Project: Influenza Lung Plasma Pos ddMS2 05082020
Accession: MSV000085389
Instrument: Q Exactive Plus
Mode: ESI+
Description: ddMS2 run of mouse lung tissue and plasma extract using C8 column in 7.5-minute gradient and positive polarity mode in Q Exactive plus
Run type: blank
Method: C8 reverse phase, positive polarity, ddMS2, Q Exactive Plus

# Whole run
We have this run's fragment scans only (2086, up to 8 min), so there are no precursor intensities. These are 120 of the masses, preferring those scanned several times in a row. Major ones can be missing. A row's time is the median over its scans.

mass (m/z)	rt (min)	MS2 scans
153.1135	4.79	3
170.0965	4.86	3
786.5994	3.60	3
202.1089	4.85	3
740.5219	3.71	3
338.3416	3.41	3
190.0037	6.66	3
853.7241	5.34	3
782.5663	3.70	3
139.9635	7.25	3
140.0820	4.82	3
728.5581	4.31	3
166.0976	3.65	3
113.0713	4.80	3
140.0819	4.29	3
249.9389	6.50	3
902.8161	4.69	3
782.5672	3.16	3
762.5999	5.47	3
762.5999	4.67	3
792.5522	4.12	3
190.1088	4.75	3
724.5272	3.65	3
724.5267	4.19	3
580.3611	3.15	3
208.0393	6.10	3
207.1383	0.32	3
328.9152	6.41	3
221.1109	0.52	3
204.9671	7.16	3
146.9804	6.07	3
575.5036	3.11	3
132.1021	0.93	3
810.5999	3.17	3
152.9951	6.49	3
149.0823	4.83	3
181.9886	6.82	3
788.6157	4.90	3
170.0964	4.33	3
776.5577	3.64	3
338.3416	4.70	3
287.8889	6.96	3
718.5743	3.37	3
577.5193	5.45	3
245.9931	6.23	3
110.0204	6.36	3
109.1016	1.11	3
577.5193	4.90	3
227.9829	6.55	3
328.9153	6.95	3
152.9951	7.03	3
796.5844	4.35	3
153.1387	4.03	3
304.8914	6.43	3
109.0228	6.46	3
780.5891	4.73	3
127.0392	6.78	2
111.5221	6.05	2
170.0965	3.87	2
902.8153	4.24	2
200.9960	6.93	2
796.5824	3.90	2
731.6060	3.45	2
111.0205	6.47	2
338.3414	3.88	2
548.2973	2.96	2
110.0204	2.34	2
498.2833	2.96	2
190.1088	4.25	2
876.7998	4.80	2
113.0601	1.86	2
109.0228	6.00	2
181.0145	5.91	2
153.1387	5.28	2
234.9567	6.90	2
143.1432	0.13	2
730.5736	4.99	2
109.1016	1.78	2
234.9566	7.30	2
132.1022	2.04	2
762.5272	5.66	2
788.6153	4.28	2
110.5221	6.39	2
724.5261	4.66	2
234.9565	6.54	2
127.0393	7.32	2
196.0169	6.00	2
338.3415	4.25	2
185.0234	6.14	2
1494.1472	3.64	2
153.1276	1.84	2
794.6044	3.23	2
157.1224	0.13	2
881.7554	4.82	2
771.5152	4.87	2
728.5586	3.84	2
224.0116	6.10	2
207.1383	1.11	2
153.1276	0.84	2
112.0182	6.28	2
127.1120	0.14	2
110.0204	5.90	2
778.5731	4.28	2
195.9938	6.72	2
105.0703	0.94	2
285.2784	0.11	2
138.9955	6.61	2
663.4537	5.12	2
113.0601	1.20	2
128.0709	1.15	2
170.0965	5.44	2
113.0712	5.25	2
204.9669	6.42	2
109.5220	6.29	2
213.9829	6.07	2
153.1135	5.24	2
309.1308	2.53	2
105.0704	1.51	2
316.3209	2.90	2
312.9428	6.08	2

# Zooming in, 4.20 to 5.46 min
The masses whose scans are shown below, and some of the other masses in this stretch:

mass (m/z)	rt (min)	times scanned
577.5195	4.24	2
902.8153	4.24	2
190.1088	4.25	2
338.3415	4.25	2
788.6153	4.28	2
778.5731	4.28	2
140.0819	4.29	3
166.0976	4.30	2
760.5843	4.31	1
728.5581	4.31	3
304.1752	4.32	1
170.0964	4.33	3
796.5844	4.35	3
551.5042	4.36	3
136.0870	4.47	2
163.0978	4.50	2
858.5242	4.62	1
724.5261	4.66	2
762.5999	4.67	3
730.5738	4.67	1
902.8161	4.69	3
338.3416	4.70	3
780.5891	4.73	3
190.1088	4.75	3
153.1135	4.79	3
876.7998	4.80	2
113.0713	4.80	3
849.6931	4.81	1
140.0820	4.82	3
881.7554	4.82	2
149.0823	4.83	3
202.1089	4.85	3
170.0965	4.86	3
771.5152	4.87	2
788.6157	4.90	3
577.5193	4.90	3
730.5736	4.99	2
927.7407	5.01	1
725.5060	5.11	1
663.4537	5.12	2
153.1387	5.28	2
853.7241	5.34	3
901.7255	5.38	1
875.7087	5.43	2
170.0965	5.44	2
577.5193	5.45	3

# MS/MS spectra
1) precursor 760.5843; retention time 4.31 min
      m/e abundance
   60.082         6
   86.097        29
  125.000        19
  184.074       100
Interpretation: [M+H]+ of PC 34:1, C42H82NO8P (rule-based lipid annotation). Only the total of carbons and double bonds is known.
Fragment ions:
  m/z 184.074 C5H15NO4P+
  m/z 125.000 C2H6O4P+
  m/z 86.097 C5H12N+
  m/z 60.082 C3H10N+

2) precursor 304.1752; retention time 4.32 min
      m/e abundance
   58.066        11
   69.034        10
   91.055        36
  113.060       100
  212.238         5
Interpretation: [M+NH4]+ of C14H22O6, probably C=C(C)C(=O)OCCOCCOCCOC(=O)C(=C)C. Likely class: Carboxylic acids and derivatives.
Fragment ions:
  m/z 113.060 C6H9O2+ from *CCOC(=O)C(=C)C
  m/z 91.055 C7H7+
  m/z 69.034 C4H5O+ from *C(=O)C(=C)C
Possible structures for C14H22O6 [M+NH4]+ (probability):
  0.75 C=C(C)C(=O)OCCOCCOCCOC(=O)C(=C)C
  0.25 other

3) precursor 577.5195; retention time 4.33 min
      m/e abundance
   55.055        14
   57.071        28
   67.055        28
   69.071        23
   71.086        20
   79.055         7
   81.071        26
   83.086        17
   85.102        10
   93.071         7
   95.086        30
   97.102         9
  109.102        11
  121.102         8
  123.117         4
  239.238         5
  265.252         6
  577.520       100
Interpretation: Ion formula C37H69O4+; adduct and structure open. Likely class: Glycerolipids.
Fragment ions:
  m/z 577.520 precursor
  m/z 239.238 C16H31O+
  m/z 123.117 C9H15+
  m/z 121.102 C9H13+
  m/z 109.102 C8H13+
  m/z 97.102 C7H13+
  m/z 95.086 C7H11+
  m/z 93.071 C7H9+
  m/z 85.102 C6H13+
  m/z 83.086 C6H11+
  m/z 81.071 C6H9+
  m/z 79.055 C6H7+
  m/z 71.086 C5H11+
  m/z 69.071 C5H9+
  m/z 67.055 C5H7+
  m/z 57.071 C4H9+
  m/z 55.055 C4H7+

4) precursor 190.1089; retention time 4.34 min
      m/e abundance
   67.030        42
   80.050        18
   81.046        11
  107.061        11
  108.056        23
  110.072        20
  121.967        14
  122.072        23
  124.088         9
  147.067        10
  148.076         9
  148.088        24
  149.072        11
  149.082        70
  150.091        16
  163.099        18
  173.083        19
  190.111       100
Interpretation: Ion formula C9H12N5+; adduct and structure open.
Fragment ions:
  m/z 190.111 precursor
  m/z 173.083 C9H9N4+ loss of NH3
  m/z 163.099 C8H11N4+ loss of HCN
  m/z 150.091 C7H10N4+•
  m/z 149.082 C7H9N4+ loss of C2H3N
  m/z 148.088 C8H10N3+ loss of CH2N2
  m/z 148.076 C7H8N4+•
  m/z 147.067 C7H7N4+ loss of C2H5N
  m/z 124.088 C6H10N3+ loss of C3H2N2
  m/z 122.072 C6H8N3+ loss of C3H4N2
  m/z 110.072 C5H8N3+ loss of C4H4N2
  m/z 108.056 C5H6N3+ loss of C4H6N2
  m/z 107.061 C6H7N2+ loss of C3H5N3
  m/z 81.046 C4H5N2+
  m/z 80.050 C5H6N+
  m/z 67.030 C3H3N2+

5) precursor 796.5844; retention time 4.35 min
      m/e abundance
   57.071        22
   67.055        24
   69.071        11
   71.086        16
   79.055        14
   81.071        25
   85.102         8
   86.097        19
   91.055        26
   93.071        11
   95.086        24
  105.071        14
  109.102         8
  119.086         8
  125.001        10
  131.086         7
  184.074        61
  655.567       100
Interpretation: Ion formula C45H83NO8P+; adduct and structure open. Likely class: Glycerophospholipids.
Fragment ions:
  m/z 184.074 C5H15NO4P+
  m/z 131.086 C10H11+
  m/z 125.001 C2H6O4P+
  m/z 119.086 C9H11+
  m/z 109.102 C8H13+
  m/z 105.071 C8H9+
  m/z 95.086 C7H11+
  m/z 93.071 C7H9+
  m/z 91.055 C7H7+
  m/z 86.097 C5H12N+
  m/z 85.102 C6H13+
  m/z 81.071 C6H9+
  m/z 79.055 C6H7+
  m/z 71.086 C5H11+
  m/z 69.071 C5H9+
  m/z 67.055 C5H7+
  m/z 57.071 C4H9+

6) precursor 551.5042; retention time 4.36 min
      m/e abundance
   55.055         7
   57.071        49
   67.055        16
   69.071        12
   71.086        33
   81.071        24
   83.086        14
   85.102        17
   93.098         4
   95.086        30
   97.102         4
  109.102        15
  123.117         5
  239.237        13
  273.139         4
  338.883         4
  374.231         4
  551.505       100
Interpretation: Tentative composition C35H67O4+.
Fragment ions:
  m/z 551.505 precursor
  m/z 123.117 C9H15+
  m/z 109.102 C8H13+
  m/z 97.102 C7H13+
  m/z 95.086 C7H11+
  m/z 85.102 C6H13+
  m/z 83.086 C6H11+
  m/z 81.071 C6H9+
  m/z 71.086 C5H11+
  m/z 69.071 C5H9+
  m/z 67.055 C5H7+
  m/z 57.071 C4H9+
  m/z 55.055 C4H7+

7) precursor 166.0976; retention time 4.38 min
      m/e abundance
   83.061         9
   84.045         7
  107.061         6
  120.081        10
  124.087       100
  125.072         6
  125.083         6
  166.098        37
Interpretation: Likely formula C8H11N3O ([M+H]+, ion C8H12N3O+).
Fragment ions:
  m/z 166.098 precursor
  m/z 125.072 C6H9N2O+ loss of C2H3N
  m/z 124.087 C6H10N3+ loss of C2H2O
  m/z 107.061 C6H7N2+ loss of C2H5NO
  m/z 84.045 C4H6NO+ loss of C4H6N2
  m/z 83.061 C4H7N2+ loss of C4H5NO

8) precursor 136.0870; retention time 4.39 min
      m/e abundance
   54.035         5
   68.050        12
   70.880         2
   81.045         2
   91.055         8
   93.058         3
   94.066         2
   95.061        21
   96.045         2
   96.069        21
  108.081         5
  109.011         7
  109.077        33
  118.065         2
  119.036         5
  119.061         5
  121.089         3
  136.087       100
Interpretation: Ion formula C7H10N3+; adduct and structure open.
Fragment ions:
  m/z 136.087 precursor
  m/z 119.061 C7H7N2+ loss of NH3
  m/z 109.077 C6H9N2+ loss of HCN
  m/z 95.061 C5H7N2+ loss of C2H3N
  m/z 94.066 C6H8N+ loss of CH2N2
  m/z 81.045 C4H5N2+ loss of C3H5N
  m/z 68.050 C4H6N+ loss of C3H4N2
  m/z 54.035 C3H4N+ loss of C4H6N2

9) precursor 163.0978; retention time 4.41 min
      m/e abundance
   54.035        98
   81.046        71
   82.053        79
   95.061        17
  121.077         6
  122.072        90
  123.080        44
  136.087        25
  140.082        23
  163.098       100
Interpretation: Ion formula C8H11N4+; adduct and structure open.
Fragment ions:
  m/z 163.098 precursor
  m/z 136.087 C7H10N3+ loss of HCN
  m/z 123.080 C6H9N3+•
  m/z 122.072 C6H8N3+ loss of C2H3N
  m/z 121.077 C7H9N2+ loss of CH2N2
  m/z 95.061 C5H7N2+ loss of C3H4N2
  m/z 81.046 C4H5N2+ loss of C4H6N2
  m/z 54.035 C3H4N+

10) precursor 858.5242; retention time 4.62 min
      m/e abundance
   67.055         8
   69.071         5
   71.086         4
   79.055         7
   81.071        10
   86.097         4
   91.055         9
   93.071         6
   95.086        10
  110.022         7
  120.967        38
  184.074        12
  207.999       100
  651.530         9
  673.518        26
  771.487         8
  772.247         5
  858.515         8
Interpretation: Tentatively the lipid PS 40:6 (C46H78NO10P, [M+Na]+). This ion alone may not settle the call.
Fragment ions:
  m/z 207.999 C3H8NNaO6P+
  m/z 110.022 C3H5NNaO2+
  m/z 95.086 C7H11+
  m/z 93.071 C7H9+
  m/z 91.055 C7H7+
  m/z 86.097 C5H12N+
  m/z 81.071 C6H9+
  m/z 79.055 C6H7+
  m/z 71.086 C5H11+
  m/z 69.071 C5H9+
  m/z 67.055 C5H7+

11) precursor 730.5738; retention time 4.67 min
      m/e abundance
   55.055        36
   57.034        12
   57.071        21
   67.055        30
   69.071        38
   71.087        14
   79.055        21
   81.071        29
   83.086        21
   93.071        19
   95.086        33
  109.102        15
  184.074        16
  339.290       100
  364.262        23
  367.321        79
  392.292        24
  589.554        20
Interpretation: Ion formula C41H81NO7P+; adduct and structure open. Likely class: Glycerophospholipids.
Fragment ions:
  m/z 364.262 C18H39NO4P+
  m/z 184.074 C5H15NO4P+
  m/z 109.102 C8H13+
  m/z 95.086 C7H11+
  m/z 93.071 C7H9+
  m/z 83.086 C6H11+
  m/z 81.071 C6H9+
  m/z 79.055 C6H7+
  m/z 71.087 C5H11+
  m/z 69.071 C5H9+
  m/z 67.055 C5H7+
  m/z 57.071 C4H9+
  m/z 57.034 C3H5O+
  m/z 55.055 C4H7+

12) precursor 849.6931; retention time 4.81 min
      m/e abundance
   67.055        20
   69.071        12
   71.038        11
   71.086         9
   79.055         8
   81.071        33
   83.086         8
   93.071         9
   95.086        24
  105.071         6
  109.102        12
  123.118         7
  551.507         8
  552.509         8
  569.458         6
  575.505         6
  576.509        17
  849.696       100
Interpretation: By mass alone: 123.118 C9H15+, 109.102 C8H13+, 105.071 C8H9+, 95.086 C7H11+, 93.071 C7H9+, 83.086 C6H11+, 81.071 C6H9+, 79.055 C6H7+, 71.086 C5H11+, 69.071 C5H9+, 67.055 C5H7+. No confident formula. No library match.

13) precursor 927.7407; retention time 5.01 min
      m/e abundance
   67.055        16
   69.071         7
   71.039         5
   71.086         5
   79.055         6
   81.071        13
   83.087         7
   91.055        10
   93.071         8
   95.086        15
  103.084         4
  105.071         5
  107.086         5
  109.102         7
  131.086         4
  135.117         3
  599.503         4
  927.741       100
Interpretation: By mass alone: 135.117 C10H15+, 131.086 C10H11+, 109.102 C8H13+, 107.086 C8H11+, 105.071 C8H9+, 95.086 C7H11+, 93.071 C7H9+, 91.055 C7H7+, 83.087 C6H11+, 81.071 C6H9+, 79.055 C6H7+, 71.086 C5H11+, 69.071 C5H9+, 67.055 C5H7+. No confident formula. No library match.

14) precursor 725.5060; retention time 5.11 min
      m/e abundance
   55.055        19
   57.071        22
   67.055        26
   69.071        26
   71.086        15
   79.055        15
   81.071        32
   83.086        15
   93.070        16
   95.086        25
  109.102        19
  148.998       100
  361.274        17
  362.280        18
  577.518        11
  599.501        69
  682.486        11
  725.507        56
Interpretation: By mass alone: 109.102 C8H13+, 95.086 C7H11+, 93.070 C7H9+, 83.086 C6H11+, 81.071 C6H9+, 79.055 C6H7+, 71.086 C5H11+, 69.071 C5H9+, 67.055 C5H7+, 57.071 C4H9+, 55.055 C4H7+. No confident formula. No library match.

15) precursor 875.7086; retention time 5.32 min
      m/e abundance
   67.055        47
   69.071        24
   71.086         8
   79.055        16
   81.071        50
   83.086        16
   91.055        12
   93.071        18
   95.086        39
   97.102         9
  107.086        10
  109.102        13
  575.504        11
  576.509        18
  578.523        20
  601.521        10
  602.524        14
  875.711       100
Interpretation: Tentative composition C55H96NaO6+.
Fragment ions:
  m/z 875.711 precursor
  m/z 575.504 C35H68NaO4+
  m/z 109.102 C8H13+
  m/z 107.086 C8H11+
  m/z 97.102 C7H13+
  m/z 95.086 C7H11+
  m/z 93.071 C7H9+
  m/z 91.055 C7H7+
  m/z 83.086 C6H11+
  m/z 81.071 C6H9+
  m/z 79.055 C6H7+
  m/z 71.086 C5H11+
  m/z 69.071 C5H9+
  m/z 67.055 C5H7+

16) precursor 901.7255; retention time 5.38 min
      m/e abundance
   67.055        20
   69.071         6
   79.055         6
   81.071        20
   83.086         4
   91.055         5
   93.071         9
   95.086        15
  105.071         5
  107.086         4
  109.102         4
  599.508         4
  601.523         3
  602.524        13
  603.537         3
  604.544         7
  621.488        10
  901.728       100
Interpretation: Tentative composition C57H98NaO6+.
Fragment ions:
  m/z 901.728 precursor
  m/z 621.488 C39H66NaO4+
  m/z 601.523 C39H69O4+
  m/z 599.508 C39H67O4+
  m/z 109.102 C8H13+
  m/z 107.086 C8H11+
  m/z 105.071 C8H9+
  m/z 95.086 C7H11+
  m/z 93.071 C7H9+
  m/z 91.055 C7H7+
  m/z 83.086 C6H11+
  m/z 81.071 C6H9+
  m/z 79.055 C6H7+
  m/z 69.071 C5H9+
  m/z 67.055 C5H7+

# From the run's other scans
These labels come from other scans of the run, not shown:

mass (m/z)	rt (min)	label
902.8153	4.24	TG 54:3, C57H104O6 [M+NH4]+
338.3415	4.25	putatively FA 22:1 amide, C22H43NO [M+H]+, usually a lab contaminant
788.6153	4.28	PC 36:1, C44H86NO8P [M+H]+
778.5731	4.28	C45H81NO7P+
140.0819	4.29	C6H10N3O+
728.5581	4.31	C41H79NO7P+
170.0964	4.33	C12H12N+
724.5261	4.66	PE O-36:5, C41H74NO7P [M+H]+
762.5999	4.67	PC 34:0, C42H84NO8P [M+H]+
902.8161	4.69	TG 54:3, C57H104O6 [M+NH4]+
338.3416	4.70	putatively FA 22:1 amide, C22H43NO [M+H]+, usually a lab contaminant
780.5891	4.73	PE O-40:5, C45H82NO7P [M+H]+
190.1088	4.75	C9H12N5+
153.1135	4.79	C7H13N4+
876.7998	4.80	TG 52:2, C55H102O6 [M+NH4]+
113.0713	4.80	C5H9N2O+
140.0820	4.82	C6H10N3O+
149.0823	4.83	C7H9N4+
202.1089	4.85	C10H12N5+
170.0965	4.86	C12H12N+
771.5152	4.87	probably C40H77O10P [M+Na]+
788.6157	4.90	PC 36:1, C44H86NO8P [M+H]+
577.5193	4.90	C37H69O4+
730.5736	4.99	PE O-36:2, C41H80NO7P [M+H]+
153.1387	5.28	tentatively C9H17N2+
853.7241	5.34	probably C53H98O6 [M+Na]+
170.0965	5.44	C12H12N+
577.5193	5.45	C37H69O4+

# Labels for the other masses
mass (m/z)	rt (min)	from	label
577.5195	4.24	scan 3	C37H69O4+
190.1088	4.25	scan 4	C9H12N5+
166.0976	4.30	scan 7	probably C8H11N3O [M+H]+
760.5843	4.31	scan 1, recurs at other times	PC 34:1, C42H82NO8P [M+H]+ (perhaps background, or a peak's tail)
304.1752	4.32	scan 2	likely C=C(C)C(=O)OCCOCCOCCOC(=O)C(=C)C, C14H22O6 [M+NH4]+, usually a lab contaminant
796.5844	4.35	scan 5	C45H83NO8P+
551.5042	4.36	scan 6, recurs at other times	tentatively C35H67O4+ (perhaps background, or a peak's tail)
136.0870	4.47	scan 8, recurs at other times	C7H10N3+ (perhaps background, or a peak's tail)
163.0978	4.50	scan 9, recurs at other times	C8H11N4+ (perhaps background, or a peak's tail)
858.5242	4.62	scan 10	tentatively PS 40:6, C46H78NO10P [M+Na]+
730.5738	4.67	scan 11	C41H81NO7P+
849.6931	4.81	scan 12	unassigned
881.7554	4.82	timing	probably [M+Na]+ of the molecule that gives 876.7998 (TG 52:2)
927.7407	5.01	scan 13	unassigned
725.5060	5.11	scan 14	unassigned
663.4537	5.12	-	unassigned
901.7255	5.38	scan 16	tentatively C57H98NaO6+
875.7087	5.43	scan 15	tentatively C55H96NaO6+

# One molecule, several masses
- At 4.80 min, 2 masses probably come from one molecule, TG 52:2 (C55H102O6): 876.7998 [M+NH4]+ and 881.7554 [M+Na]+.